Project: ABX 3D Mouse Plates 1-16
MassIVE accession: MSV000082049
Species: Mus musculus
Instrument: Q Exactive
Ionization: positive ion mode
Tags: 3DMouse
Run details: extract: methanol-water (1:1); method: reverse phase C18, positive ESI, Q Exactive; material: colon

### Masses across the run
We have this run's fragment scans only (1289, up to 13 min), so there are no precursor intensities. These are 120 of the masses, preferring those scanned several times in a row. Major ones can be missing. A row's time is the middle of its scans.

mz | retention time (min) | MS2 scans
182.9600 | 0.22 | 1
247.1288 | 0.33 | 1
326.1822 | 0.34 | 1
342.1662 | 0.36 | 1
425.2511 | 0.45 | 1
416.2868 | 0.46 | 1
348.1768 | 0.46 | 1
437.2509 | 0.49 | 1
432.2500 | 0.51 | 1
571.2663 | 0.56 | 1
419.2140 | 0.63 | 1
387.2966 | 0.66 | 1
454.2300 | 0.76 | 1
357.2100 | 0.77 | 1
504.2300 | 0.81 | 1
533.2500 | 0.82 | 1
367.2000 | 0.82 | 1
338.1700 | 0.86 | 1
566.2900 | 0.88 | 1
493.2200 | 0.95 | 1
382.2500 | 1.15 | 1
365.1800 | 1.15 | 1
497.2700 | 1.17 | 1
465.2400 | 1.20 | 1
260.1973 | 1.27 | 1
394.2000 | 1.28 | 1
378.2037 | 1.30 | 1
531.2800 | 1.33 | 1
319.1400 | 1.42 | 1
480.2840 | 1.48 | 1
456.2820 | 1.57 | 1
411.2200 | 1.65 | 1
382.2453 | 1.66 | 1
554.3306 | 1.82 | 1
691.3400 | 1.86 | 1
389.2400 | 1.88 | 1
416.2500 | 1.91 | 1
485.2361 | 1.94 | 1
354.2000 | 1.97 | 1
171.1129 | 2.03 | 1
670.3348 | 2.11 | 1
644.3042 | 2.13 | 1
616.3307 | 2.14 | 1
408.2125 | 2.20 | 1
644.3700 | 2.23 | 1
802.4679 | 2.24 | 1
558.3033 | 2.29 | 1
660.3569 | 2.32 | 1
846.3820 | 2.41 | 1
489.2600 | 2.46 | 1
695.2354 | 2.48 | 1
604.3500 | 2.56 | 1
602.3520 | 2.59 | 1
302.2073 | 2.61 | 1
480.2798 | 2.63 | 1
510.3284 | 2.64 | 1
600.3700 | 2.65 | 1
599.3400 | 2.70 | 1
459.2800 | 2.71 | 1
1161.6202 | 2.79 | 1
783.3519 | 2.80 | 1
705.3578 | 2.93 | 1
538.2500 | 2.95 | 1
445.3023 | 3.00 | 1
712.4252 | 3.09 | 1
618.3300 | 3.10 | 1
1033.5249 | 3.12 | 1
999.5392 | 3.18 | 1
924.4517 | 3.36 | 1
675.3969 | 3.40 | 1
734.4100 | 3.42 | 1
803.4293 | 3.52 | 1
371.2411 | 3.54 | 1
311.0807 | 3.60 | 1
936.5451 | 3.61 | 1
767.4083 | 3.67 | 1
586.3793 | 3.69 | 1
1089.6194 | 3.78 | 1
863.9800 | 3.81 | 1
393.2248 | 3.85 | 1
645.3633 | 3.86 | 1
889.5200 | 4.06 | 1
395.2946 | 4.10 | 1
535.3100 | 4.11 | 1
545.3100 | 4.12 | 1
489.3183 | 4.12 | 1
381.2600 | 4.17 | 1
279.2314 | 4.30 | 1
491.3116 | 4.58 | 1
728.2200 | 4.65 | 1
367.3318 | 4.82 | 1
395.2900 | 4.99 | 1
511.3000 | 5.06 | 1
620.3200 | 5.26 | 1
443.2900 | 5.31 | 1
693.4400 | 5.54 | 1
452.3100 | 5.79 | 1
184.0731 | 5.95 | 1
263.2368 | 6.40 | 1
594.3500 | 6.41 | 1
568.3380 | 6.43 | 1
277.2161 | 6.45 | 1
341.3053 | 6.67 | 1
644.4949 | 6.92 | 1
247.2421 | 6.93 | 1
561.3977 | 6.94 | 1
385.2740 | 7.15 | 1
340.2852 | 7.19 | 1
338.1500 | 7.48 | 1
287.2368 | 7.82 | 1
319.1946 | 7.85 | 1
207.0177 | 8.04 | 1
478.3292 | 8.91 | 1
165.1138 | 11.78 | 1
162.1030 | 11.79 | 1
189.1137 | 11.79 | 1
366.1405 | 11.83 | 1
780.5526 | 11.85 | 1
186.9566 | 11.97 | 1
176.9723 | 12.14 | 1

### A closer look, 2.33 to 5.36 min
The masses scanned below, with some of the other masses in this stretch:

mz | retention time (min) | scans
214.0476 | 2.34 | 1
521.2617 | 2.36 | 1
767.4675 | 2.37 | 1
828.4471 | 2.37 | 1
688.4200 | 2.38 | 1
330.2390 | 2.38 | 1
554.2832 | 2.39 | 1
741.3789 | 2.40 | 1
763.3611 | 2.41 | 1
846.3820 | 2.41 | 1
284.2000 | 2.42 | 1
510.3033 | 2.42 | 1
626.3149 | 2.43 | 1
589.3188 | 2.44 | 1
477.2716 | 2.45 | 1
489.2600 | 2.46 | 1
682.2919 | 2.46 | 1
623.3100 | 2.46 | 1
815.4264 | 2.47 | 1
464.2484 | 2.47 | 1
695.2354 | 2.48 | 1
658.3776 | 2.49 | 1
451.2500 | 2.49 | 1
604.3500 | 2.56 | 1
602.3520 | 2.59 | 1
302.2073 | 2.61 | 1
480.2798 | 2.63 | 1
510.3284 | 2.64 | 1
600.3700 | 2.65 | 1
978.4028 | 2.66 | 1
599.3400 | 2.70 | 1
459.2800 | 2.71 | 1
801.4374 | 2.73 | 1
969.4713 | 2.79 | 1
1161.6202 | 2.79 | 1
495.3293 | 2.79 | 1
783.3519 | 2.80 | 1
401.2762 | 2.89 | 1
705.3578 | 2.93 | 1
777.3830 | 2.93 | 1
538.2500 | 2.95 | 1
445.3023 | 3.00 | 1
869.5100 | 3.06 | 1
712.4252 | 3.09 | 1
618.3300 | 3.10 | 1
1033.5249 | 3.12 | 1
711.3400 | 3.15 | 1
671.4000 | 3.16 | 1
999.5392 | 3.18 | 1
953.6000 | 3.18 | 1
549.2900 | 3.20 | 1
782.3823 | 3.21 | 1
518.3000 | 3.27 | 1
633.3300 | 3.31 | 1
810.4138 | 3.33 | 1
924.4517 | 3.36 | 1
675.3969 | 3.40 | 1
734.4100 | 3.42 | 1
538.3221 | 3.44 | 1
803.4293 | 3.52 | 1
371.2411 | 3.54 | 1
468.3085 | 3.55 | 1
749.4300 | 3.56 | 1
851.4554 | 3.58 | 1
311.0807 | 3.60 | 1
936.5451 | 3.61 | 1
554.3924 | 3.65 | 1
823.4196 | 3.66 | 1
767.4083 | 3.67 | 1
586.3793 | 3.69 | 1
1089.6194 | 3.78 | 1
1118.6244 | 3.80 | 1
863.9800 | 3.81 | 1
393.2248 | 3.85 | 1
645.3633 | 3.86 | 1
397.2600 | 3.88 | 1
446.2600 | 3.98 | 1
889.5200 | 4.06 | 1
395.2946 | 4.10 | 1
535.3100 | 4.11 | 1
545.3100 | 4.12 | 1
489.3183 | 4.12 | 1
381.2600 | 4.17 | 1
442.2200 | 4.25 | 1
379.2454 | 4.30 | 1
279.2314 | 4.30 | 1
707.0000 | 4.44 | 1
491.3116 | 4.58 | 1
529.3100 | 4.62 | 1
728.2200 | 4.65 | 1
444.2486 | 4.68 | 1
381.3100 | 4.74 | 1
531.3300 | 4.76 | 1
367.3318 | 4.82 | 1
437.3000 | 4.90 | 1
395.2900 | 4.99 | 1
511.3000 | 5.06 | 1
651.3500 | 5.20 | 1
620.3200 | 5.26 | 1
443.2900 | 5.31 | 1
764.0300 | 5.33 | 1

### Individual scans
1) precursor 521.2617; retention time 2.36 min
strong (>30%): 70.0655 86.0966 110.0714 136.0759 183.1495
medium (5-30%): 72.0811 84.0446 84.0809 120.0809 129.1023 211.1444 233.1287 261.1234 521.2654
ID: Likely formula C25H36N4O8 ([M+H]+, ion C25H37N4O8+). Estimated probability 0.90.
Annotated peaks:
  70.0655: C4H8N+
  72.0811: C4H10N+
  84.0446: C4H6NO+
  84.0809: C5H10N+
  86.0966: C5H12N+
  110.0714: C5H8N3+
  120.0809: C8H10N+
  136.0759: C8H10NO+
  183.1495: C10H19N2O+
  211.1444: C11H19N2O2+
  233.1287: C13H17N2O2+
  261.1234: C14H17N2O3+
  521.2654: precursor
Possible structures for C25H36N4O8 [M+H]+ (probability):
  CCC(C)C(NC(=O)C1CCCN1C(=O)C(N)Cc1ccc(O)cc1)C(=O)NC(CCC(=O)O)C(=O)O (in silico): 0.15
  CC(C)CC(NC(=O)C1CCCN1C(=O)C(N)Cc1ccc(O)cc1)C(=O)NC(CCC(=O)O)C(=O)O (in silico): 0.05
  none of these: 0.80

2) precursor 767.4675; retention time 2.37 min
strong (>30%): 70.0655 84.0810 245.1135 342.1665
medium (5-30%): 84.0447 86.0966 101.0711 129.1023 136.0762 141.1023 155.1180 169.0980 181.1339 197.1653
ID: Likely formula C36H62N8O10 ([M+H]+, ion C36H63N8O10+). Estimated probability 0.77.
Annotated peaks:
  70.0655: C4H8N+
  84.0447: C4H6NO+
  84.0810: C5H10N+
  86.0966: C5H12N+
  101.0711: C4H9N2O+
  136.0762: C8H10NO+
  141.1023: C7H13N2O+
  155.1180: C8H15N2O+
  169.0980: C8H13N2O2+
  181.1339: C10H17N2O+
  197.1653: C11H21N2O+
  245.1135: C10H17N2O5+

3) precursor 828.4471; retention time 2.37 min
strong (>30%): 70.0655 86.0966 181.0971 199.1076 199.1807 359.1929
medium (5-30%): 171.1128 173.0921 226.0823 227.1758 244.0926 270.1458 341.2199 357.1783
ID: Likely formula C36H61N9O13 ([M+H]+, ion C36H62N9O13+). Estimated probability 0.71.
Annotated peaks:
  70.0655: C4H8N+
  86.0966: C5H12N+
  171.1128: C8H15N2O2+
  173.0921: C7H13N2O3+
  181.0971: C9H13N2O2+
  199.1076: C9H15N2O3+
  199.1807: C11H23N2O+
  226.0823: C9H12N3O4+
  227.1758: C12H23N2O2+
  244.0926: C9H14N3O5+

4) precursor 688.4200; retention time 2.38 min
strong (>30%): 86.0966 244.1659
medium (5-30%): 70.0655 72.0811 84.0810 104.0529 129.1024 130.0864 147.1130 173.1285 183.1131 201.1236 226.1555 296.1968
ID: Fragments with one fitting formula: 147.1130 C6H15N2O2+, 130.0864 C6H12NO2+, 86.0966 C5H12N+, 84.0810 C5H10N+, 72.0811 C4H10N+, 70.0655 C4H8N+.

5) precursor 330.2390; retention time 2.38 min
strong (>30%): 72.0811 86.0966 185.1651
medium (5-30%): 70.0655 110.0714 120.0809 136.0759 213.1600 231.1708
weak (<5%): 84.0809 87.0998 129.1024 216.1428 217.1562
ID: Likely formula C16H31N3O4 ([M+H]+, ion C16H32N3O4+). Estimated probability 1.00.
Annotated peaks:
  70.0655: C4H8N+
  72.0811: C4H10N+
  84.0809: C5H10N+
  86.0966: C5H12N+
  110.0714: C5H8N3+
  120.0809: C8H10N+
  136.0759: C8H10NO+
  185.1651: C10H21N2O+
  213.1600: C11H21N2O2+
  231.1708: C11H23N2O3+ (loss of C5H9NO)
Possible structures for C16H31N3O4 [M+H]+ (probability):
  Leu-Val-Val, CC(C)CC(N)C(=O)NC(C(=O)NC(C(=O)O)C(C)C)C(C)C: 0.11
  Ile-Val-Val, CCC(C)C(N)C(=O)NC(C(=O)NC(C(=O)O)C(C)C)C(C)C: 0.05
  Val-Ile-Val, CCC(C)C(NC(=O)C(N)C(C)C)C(=O)NC(C(=O)O)C(C)C: 0.05
  Val-Leu-Val, CC(C)CC(NC(=O)C(N)C(C)C)C(=O)NC(C(=O)O)C(C)C: 0.03
  none of these: 0.76

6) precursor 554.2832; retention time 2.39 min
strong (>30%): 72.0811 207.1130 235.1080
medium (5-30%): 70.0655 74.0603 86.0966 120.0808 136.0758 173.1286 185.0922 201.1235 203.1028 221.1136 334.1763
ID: Tentative composition C25H40N5O9+. Estimated probability 0.58.
Annotated peaks:
  70.0655: C4H8N+
  72.0811: C4H10N+
  74.0603: C3H8NO+
  86.0966: C5H12N+
  120.0808: C8H10N+
  136.0758: C8H10NO+
  173.1286: C8H17N2O2+
  185.0922: C8H13N2O3+
  201.1235: C9H17N2O3+
  203.1028: C8H15N2O4+
  207.1130: C11H15N2O2+
  221.1136: C8H17N2O5+
  235.1080: C12H15N2O3+
  334.1763: C17H24N3O4+

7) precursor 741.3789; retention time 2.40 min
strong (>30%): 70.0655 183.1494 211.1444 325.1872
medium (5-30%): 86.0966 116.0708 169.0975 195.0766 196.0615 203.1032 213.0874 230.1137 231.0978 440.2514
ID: Likely formula C32H52N8O12 ([M+H]+, ion C32H53N8O12+). Estimated probability 0.71.
Annotated peaks:
  70.0655: C4H8N+
  86.0966: C5H12N+
  116.0708: C5H10NO2+
  169.0975: C8H13N2O2+
  183.1494: C10H19N2O+
  195.0766: C9H11N2O3+
  203.1032: C8H15N2O4+
  211.1444: C11H19N2O2+
  213.0874: C9H13N2O4+
  230.1137: C9H16N3O4+
  231.0978: C9H15N2O5+
Possible structures for C32H52N8O12 [M+H]+ (probability):
  CC(C)CC(NC(=O)C1CCCN1C(=O)C(C)NC(=O)C(CCC(=O)O)NC(=O)C(N)C(C)O)C(=O)NC(CC(N)=O)C(=O)N1CCCC1C(=O)O (in silico): 0.12
  none of these: 0.88

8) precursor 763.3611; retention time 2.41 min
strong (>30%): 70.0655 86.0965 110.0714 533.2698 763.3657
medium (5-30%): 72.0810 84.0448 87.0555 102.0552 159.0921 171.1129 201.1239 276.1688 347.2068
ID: Comes out with scan 7, and together they fit one molecule, C32H52N8O12, as [M+H]+ there and [M+Na]+ here. From this scan alone: Fragments with one fitting formula: 171.1129 C8H15N2O2+, 159.0921 C10H11N2+, 110.0714 C5H8N3+, 102.0552 C4H8NO2+, 87.0555 C3H7N2O+, 86.0965 C5H12N+, 84.0448 C4H6NO+, 72.0810 C4H10N+, 70.0655 C4H8N+.

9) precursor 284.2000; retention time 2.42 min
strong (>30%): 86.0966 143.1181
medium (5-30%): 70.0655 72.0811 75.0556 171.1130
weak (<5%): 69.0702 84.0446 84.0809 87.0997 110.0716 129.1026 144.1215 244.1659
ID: Fragments with one fitting formula: 86.0966 C5H12N+, 75.0556 C2H7N2O+, 72.0811 C4H10N+, 70.0655 C4H8N+.

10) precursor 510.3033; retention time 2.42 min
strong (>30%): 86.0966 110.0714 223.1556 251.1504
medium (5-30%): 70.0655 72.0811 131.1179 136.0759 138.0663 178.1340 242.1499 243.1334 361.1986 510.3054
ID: Likely formula C23H39N7O6 ([M+H]+, ion C23H40N7O6+). Estimated probability 0.76.
Annotated peaks:
  70.0655: C4H8N+
  72.0811: C4H10N+
  86.0966: C5H12N+
  110.0714: C5H8N3+
  131.1179: C6H15N2O+
  136.0759: C8H10NO+
  138.0663: C6H8N3O+
  178.1340: C10H16N3+
  223.1556: C11H19N4O+
  242.1499: C11H20N3O3+
  361.1986: C17H25N6O3+
  510.3054: precursor

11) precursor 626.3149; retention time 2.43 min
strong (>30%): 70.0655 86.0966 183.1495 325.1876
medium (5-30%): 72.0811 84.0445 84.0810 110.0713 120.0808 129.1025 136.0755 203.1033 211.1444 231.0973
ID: Tentative composition C27H44N7O10+. Another ion of the same compound would help confirm this. Estimated probability 0.62.
Annotated peaks:
  70.0655: C4H8N+
  72.0811: C4H10N+
  84.0445: C4H6NO+
  84.0810: C5H10N+
  86.0966: C5H12N+
  110.0713: C5H8N3+
  120.0808: C8H10N+
  136.0755: C8H10NO+
  183.1495: C10H19N2O+
  211.1444: C11H19N2O2+
  231.0973: C9H15N2O5+

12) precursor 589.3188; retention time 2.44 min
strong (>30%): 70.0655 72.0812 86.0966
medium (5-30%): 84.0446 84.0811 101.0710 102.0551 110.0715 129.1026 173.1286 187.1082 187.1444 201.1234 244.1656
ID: Fragments with one fitting formula: 173.1286 C8H17N2O2+, 110.0715 C5H8N3+, 102.0551 C4H8NO2+, 101.0710 C4H9N2O+, 86.0966 C5H12N+, 84.0811 C5H10N+, 84.0446 C4H6NO+, 72.0812 C4H10N+, 70.0655 C4H8N+. Formula candidates: C25H45N6O10+, score 0.24.

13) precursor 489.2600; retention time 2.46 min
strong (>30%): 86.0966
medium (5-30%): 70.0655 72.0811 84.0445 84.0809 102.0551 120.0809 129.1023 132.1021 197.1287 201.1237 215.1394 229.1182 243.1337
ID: Formula candidates: C26H37N2O7+, score 0.59. Under C26H37N2O7+: assigned product ions: 243.1337 C11H19N2O4+, 229.1182 C10H17N2O4+, 215.1394 C10H19N2O3+, 201.1237 C9H17N2O3+, 197.1287 C10H17N2O2+, 132.1021 C6H14NO2+, 120.0809 C8H10N+, 102.0551 C4H8NO2+, 86.0966 C5H12N+, 84.0809 C5H10N+, 84.0445 C4H6NO+, 72.0811 C4H10N+, 70.0655 C4H8N+.

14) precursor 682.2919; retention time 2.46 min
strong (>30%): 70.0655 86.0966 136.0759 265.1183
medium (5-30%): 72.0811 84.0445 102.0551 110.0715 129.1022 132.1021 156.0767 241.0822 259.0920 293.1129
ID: Tentative composition C30H44N5O13+. Estimated probability 0.59.
Annotated peaks:
  70.0655: C4H8N+
  72.0811: C4H10N+
  84.0445: C4H6NO+
  86.0966: C5H12N+
  102.0551: C4H8NO2+
  110.0715: C5H8N3+
  132.1021: C6H14NO2+
  136.0759: C8H10NO+
  156.0767: C6H10N3O2+
  241.0822: C10H13N2O5+
  259.0920: C10H15N2O6+
  265.1183: C13H17N2O4+
  293.1129: C14H17N2O5+
Possible structures for C30H43N5O13 [M+H]+ (probability):
  CCC(C)C(NC(=O)C(CCC(=O)O)NC(=O)C(CCC(=O)O)NC(=O)C(CCC(=O)O)NC(=O)C(N)Cc1ccc(O)cc1)C(=O)O: 0.20
  CCC(C)C(NC(=O)C(CCC(=O)O)NC(=O)C(CCC(=O)O)NC(=O)C(N)Cc1ccc(O)cc1)C(=O)NC(CCC(=O)O)C(=O)O: 0.07
  none of these: 0.73

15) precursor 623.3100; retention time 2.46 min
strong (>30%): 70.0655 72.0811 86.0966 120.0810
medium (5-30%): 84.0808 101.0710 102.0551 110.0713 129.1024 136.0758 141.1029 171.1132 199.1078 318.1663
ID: Fragments with one fitting formula: 171.1132 C8H15N2O2+, 141.1029 C7H13N2O+, 136.0758 C8H10NO+, 120.0810 C8H10N+, 110.0713 C5H8N3+, 102.0551 C4H8NO2+, 101.0710 C4H9N2O+, 86.0966 C5H12N+, 84.0808 C5H10N+, 72.0811 C4H10N+, 70.0655 C4H8N+.

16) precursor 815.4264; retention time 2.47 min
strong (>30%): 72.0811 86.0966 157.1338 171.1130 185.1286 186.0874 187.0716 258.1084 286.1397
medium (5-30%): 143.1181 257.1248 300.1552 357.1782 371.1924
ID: Fragments with one fitting formula: 171.1130 C8H15N2O2+, 157.1338 C8H17N2O+, 143.1181 C7H15N2O+, 86.0966 C5H12N+, 72.0811 C4H10N+.

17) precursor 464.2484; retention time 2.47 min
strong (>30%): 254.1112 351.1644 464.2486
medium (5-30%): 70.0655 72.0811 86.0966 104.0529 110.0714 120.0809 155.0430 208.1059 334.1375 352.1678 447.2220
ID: Tentative composition C20H35N5NaO6+. Estimated probability 0.58.
Annotated peaks:
  70.0655: C4H8N+
  72.0811: C4H10N+
  86.0966: C5H12N+
  110.0714: C5H8N3+
  120.0809: C8H10N+
  155.0430: C4H8N2NaO3+
  208.1059: C8H15N3NaO2+
  254.1112: C9H17N3NaO4+
  334.1375: C14H21N3NaO5+
  351.1644: C14H24N4NaO5+
  447.2220: C20H32N4NaO6+ (loss of NH3)
  464.2486: precursor

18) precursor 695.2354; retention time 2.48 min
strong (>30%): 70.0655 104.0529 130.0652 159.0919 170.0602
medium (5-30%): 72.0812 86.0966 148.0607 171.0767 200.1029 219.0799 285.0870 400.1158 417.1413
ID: Likely formula C29H38N6O12S ([M+H]+, ion C29H39N6O12S+). Estimated probability 0.90.
Annotated peaks:
  70.0655: C4H8N+
  72.0812: C4H10N+
  86.0966: C5H12N+
  104.0529: C4H10NS+
  130.0652: C9H8N+
  148.0607: C5H10NO4+
  159.0919: C10H11N2+
  171.0767: C7H11N2O3+
  200.1029: C8H14N3O3+
Possible structures for C29H38N6O12S [M+H]+ (probability):
  CSCCC(NC(=O)C(CC(=O)O)NC(=O)C(CC(=O)O)NC(=O)C(N)Cc1c[nH]c2ccccc12)C(=O)NC(CCC(=O)O)C(=O)O (in silico): 0.23
  none of these: 0.77

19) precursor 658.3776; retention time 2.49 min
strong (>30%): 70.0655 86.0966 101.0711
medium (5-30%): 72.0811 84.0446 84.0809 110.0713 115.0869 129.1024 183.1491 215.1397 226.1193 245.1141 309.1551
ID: Fragments with one fitting formula: 115.0869 C5H11N2O+, 110.0713 C5H8N3+, 101.0711 C4H9N2O+, 86.0966 C5H12N+, 84.0809 C5H10N+, 84.0446 C4H6NO+, 72.0811 C4H10N+, 70.0655 C4H8N+.

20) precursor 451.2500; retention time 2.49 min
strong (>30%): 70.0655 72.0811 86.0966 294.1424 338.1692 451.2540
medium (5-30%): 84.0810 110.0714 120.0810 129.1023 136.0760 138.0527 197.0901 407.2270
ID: Tentative composition C20H36N4NaO6+. Estimated probability 0.69.
Annotated peaks:
  70.0655: C4H8N+
  72.0811: C4H10N+
  84.0810: C5H10N+
  86.0966: C5H12N+
  110.0714: C5H8N3+
  120.0810: C8H10N+
  136.0760: C8H10NO+
  138.0527: C5H9NNaO2+
  197.0901: C7H14N2NaO3+
  294.1424: C12H21N3NaO4+
  338.1692: C14H25N3NaO5+
  407.2270: C18H32N4NaO5+ (loss of C2H4O)
  451.2540: precursor

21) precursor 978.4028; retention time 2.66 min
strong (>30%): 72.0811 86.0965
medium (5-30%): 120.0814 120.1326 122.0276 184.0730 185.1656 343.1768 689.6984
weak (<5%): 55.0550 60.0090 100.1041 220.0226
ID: Fragments with one fitting formula: 120.0814 C8H10N+, 86.0965 C5H12N+, 72.0811 C4H10N+.

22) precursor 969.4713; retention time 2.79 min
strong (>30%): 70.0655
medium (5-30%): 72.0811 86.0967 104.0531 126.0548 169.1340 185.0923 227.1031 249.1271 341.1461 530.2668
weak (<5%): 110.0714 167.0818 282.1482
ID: Fragments with one fitting formula: 169.1340 C9H17N2O+, 86.0967 C5H12N+, 72.0811 C4H10N+, 70.0655 C4H8N+.

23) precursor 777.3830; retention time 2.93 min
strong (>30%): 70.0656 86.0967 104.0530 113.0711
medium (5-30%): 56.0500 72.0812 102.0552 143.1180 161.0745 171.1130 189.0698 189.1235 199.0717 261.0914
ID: Fragments with one fitting formula: 171.1130 C8H15N2O2+, 143.1180 C7H15N2O+, 113.0711 C5H9N2O+, 102.0552 C4H8NO2+, 86.0967 C5H12N+, 72.0812 C4H10N+, 70.0656 C4H8N+, 56.0500 C3H6N+.

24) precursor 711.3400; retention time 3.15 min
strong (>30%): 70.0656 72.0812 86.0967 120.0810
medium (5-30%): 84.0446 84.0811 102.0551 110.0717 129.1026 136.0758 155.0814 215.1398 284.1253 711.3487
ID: Fragments with one fitting formula: 136.0758 C8H10NO+, 120.0810 C8H10N+, 102.0551 C4H8NO2+, 86.0967 C5H12N+, 84.0811 C5H10N+, 84.0446 C4H6NO+, 72.0812 C4H10N+, 70.0656 C4H8N+.

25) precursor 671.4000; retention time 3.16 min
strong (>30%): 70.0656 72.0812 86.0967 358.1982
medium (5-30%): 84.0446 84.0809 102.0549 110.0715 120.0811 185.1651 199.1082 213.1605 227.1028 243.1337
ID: Likely formula C31H54N6O10 ([M+H]+, ion C31H55N6O10+). Estimated probability 0.80.
Annotated peaks:
  70.0656: C4H8N+
  72.0812: C4H10N+
  84.0446: C4H6NO+
  84.0809: C5H10N+
  86.0967: C5H12N+
  102.0549: C4H8NO2+
  110.0715: C5H8N3+
  120.0811: C8H10N+
  185.1651: C10H21N2O+
  199.1082: C9H15N2O3+
  213.1605: C11H21N2O2+
  227.1028: C10H15N2O4+
  243.1337: C11H19N2O4+
  358.1982: C16H28N3O6+

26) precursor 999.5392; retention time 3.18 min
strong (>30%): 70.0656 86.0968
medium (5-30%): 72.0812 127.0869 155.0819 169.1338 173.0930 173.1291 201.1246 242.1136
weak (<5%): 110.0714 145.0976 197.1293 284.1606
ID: Fragments with one fitting formula: 173.1291 C8H17N2O2+, 169.1338 C9H17N2O+, 155.0819 C7H11N2O2+, 127.0869 C6H11N2O+, 86.0968 C5H12N+, 72.0812 C4H10N+, 70.0656 C4H8N+.

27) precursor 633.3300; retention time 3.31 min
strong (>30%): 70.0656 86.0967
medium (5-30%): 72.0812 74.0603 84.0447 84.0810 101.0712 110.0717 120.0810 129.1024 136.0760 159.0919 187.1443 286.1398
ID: Fragments with one fitting formula: 159.0919 C10H11N2+, 136.0760 C8H10NO+, 120.0810 C8H10N+, 110.0717 C5H8N3+, 101.0712 C4H9N2O+, 86.0967 C5H12N+, 84.0810 C5H10N+, 84.0447 C4H6NO+, 74.0603 C3H8NO+, 72.0812 C4H10N+, 70.0656 C4H8N+. Formula candidates: C23H49N6O14+, score 0.28.

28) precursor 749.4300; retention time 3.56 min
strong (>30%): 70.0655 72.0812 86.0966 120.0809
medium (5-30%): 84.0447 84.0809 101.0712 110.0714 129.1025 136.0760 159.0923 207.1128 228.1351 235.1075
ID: Fragments with one fitting formula: 159.0923 C10H11N2+, 136.0760 C8H10NO+, 120.0809 C8H10N+, 110.0714 C5H8N3+, 101.0712 C4H9N2O+, 86.0966 C5H12N+, 84.0809 C5H10N+, 84.0447 C4H6NO+, 72.0812 C4H10N+, 70.0655 C4H8N+. Formula candidates: C33H61N6O13+, score 0.14.

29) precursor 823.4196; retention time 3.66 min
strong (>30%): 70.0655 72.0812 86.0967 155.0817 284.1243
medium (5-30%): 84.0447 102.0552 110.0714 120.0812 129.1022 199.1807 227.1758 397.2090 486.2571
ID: Fragments with one fitting formula: 155.0817 C7H11N2O2+, 120.0812 C8H10N+, 110.0714 C5H8N3+, 102.0552 C4H8NO2+, 86.0967 C5H12N+, 84.0447 C4H6NO+, 72.0812 C4H10N+, 70.0655 C4H8N+.

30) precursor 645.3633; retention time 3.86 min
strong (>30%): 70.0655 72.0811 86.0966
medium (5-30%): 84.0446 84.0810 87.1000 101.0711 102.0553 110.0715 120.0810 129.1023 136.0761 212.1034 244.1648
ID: Fragments with one fitting formula: 136.0761 C8H10NO+, 120.0810 C8H10N+, 110.0715 C5H8N3+, 102.0553 C4H8NO2+, 101.0711 C4H9N2O+, 86.0966 C5H12N+, 84.0810 C5H10N+, 84.0446 C4H6NO+, 72.0811 C4H10N+, 70.0655 C4H8N+.

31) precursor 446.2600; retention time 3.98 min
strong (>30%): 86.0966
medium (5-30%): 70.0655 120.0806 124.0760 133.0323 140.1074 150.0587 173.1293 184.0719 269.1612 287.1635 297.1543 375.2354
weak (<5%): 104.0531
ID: Likely formula C19H35N5O7 ([M+H]+, ion C19H36N5O7+). Estimated probability 0.85.
Annotated peaks:
  70.0655: C4H8N+
  86.0966: C5H12N+
  120.0806: C8H10N+
  124.0760: C7H10NO+
  140.1074: C8H14NO+
  173.1293: C8H17N2O2+
  184.0719: C7H10N3O3+
  269.1612: C12H21N4O3+

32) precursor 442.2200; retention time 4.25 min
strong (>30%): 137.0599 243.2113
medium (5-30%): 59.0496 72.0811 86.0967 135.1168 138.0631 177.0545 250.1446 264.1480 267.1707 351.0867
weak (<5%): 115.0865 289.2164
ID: Fragments with one fitting formula: 135.1168 C10H15+, 86.0967 C5H12N+, 72.0811 C4H10N+, 59.0496 C3H7O+.

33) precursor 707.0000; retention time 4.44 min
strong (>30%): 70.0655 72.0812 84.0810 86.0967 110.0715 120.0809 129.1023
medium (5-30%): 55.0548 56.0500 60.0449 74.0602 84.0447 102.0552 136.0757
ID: Fragments with one fitting formula: 136.0757 C8H10NO+, 120.0809 C8H10N+, 110.0715 C5H8N3+, 102.0552 C4H8NO2+, 86.0967 C5H12N+, 84.0810 C5H10N+, 84.0447 C4H6NO+, 74.0602 C3H8NO+, 72.0812 C4H10N+, 70.0655 C4H8N+, 60.0449 C2H6NO+, 56.0500 C3H6N+, 55.0548 C4H7+.

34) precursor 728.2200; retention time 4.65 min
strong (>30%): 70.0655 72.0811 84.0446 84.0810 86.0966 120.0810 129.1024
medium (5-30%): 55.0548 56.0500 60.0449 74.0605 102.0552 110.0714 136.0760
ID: Fragments with one fitting formula: 136.0760 C8H10NO+, 120.0810 C8H10N+, 110.0714 C5H8N3+, 102.0552 C4H8NO2+, 86.0966 C5H12N+, 84.0810 C5H10N+, 84.0446 C4H6NO+, 74.0605 C3H8NO+, 72.0811 C4H10N+, 70.0655 C4H8N+, 60.0449 C2H6NO+, 56.0500 C3H6N+, 55.0548 C4H7+. Formula candidates: C23H42N3O23+, score 0.09.

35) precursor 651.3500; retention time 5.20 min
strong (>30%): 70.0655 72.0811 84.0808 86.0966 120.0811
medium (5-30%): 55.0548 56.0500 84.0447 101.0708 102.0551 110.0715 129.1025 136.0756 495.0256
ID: Fragments with one fitting formula: 120.0811 C8H10N+, 110.0715 C5H8N3+, 102.0551 C4H8NO2+, 101.0708 C4H9N2O+, 86.0966 C5H12N+, 84.0808 C5H10N+, 84.0447 C4H6NO+, 72.0811 C4H10N+, 70.0655 C4H8N+, 56.0500 C3H6N+, 55.0548 C4H7+.

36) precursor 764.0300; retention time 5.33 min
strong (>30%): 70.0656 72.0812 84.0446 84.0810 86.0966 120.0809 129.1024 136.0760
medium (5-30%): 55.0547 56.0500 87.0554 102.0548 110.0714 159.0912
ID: Fragments with one fitting formula: 136.0760 C8H10NO+, 120.0809 C8H10N+, 110.0714 C5H8N3+, 102.0548 C4H8NO2+, 87.0554 C3H7N2O+, 86.0966 C5H12N+, 84.0810 C5H10N+, 84.0446 C4H6NO+, 72.0812 C4H10N+, 70.0656 C4H8N+, 56.0500 C3H6N+, 55.0547 C4H7+.

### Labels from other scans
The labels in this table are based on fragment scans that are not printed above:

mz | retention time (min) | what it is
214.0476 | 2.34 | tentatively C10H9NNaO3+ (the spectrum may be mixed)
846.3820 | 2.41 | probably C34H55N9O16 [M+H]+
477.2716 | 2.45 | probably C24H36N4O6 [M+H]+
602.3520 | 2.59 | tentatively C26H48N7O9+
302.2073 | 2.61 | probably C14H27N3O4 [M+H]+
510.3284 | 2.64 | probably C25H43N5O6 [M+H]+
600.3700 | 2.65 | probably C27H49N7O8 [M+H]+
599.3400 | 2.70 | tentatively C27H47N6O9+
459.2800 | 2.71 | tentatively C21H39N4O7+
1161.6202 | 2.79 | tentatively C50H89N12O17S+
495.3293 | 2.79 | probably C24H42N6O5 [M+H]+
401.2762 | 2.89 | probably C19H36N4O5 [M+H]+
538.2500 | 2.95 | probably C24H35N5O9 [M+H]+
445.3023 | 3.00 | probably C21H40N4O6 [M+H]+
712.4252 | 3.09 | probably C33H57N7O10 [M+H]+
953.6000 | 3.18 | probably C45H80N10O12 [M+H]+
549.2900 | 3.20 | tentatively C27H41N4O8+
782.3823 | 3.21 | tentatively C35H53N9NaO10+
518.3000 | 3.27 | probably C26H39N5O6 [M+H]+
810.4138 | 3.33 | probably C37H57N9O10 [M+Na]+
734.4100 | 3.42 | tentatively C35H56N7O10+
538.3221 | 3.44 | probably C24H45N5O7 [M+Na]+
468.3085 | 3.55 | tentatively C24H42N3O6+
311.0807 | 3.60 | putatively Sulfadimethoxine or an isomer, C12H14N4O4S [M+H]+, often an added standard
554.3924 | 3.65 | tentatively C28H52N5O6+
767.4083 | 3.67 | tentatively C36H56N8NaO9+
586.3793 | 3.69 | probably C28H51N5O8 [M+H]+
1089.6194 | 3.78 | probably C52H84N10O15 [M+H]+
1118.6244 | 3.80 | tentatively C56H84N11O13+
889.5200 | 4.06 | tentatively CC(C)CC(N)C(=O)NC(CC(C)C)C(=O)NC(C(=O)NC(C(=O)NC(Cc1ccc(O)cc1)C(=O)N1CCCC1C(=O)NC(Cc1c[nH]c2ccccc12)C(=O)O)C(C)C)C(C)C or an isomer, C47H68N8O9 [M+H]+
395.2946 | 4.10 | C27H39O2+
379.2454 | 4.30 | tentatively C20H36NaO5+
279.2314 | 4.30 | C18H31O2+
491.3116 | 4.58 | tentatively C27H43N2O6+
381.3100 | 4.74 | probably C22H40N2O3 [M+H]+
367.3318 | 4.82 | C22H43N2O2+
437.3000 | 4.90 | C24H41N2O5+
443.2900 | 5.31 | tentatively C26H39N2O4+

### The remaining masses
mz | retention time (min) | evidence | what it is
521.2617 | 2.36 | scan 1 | probably C25H36N4O8 [M+H]+
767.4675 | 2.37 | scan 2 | probably C36H62N8O10 [M+H]+
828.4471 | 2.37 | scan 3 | probably C36H61N9O13 [M+H]+
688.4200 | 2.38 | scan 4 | unassigned
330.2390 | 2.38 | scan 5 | probably C16H31N3O4 [M+H]+
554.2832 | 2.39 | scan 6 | tentatively C25H40N5O9+
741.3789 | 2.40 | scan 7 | probably C32H52N8O12 [M+H]+
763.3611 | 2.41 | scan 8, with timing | probably [M+Na]+ of the molecule that gives 741.3789 (C32H52N8O12)
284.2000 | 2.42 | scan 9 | unassigned
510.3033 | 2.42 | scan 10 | probably C23H39N7O6 [M+H]+
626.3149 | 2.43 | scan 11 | tentatively C27H44N7O10+
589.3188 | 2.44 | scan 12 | unassigned
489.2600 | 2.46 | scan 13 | unassigned
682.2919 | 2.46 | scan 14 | tentatively C30H44N5O13+
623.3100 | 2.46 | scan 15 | unassigned
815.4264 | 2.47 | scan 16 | unassigned
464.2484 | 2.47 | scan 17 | tentatively C20H35N5NaO6+
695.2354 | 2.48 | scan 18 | probably C29H38N6O12S [M+H]+
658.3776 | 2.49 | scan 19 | unassigned
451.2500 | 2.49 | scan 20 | tentatively C20H36N4NaO6+
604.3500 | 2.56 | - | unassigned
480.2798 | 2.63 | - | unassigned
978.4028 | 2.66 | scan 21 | unassigned
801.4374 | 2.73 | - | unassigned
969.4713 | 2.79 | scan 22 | unassigned
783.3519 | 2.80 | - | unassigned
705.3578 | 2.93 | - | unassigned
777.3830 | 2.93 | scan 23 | unassigned
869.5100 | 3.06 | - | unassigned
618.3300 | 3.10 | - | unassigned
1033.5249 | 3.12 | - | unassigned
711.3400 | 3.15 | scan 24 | unassigned
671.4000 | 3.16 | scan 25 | probably C31H54N6O10 [M+H]+
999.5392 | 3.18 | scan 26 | unassigned
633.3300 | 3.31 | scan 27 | unassigned
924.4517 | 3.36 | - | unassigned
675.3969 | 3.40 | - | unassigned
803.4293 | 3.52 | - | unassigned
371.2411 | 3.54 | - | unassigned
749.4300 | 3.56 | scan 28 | unassigned
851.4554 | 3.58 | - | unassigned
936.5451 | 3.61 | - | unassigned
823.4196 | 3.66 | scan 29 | unassigned
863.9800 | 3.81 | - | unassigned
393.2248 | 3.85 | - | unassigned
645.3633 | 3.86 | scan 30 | unassigned
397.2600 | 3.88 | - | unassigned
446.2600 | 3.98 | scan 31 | probably C19H35N5O7 [M+H]+
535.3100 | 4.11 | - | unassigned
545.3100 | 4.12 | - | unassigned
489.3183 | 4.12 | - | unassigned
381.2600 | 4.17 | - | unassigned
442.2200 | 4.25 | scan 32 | unassigned
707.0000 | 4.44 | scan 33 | unassigned
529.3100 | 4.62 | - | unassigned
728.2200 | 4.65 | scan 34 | unassigned
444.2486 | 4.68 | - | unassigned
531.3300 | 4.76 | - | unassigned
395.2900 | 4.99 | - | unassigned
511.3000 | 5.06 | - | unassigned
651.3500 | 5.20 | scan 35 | unassigned
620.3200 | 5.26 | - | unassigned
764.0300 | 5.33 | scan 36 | unassigned

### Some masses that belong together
- At 2.40 min, 2 masses probably come from one molecule, C32H52N8O12: 741.3789 [M+H]+ and 763.3611 [M+Na]+.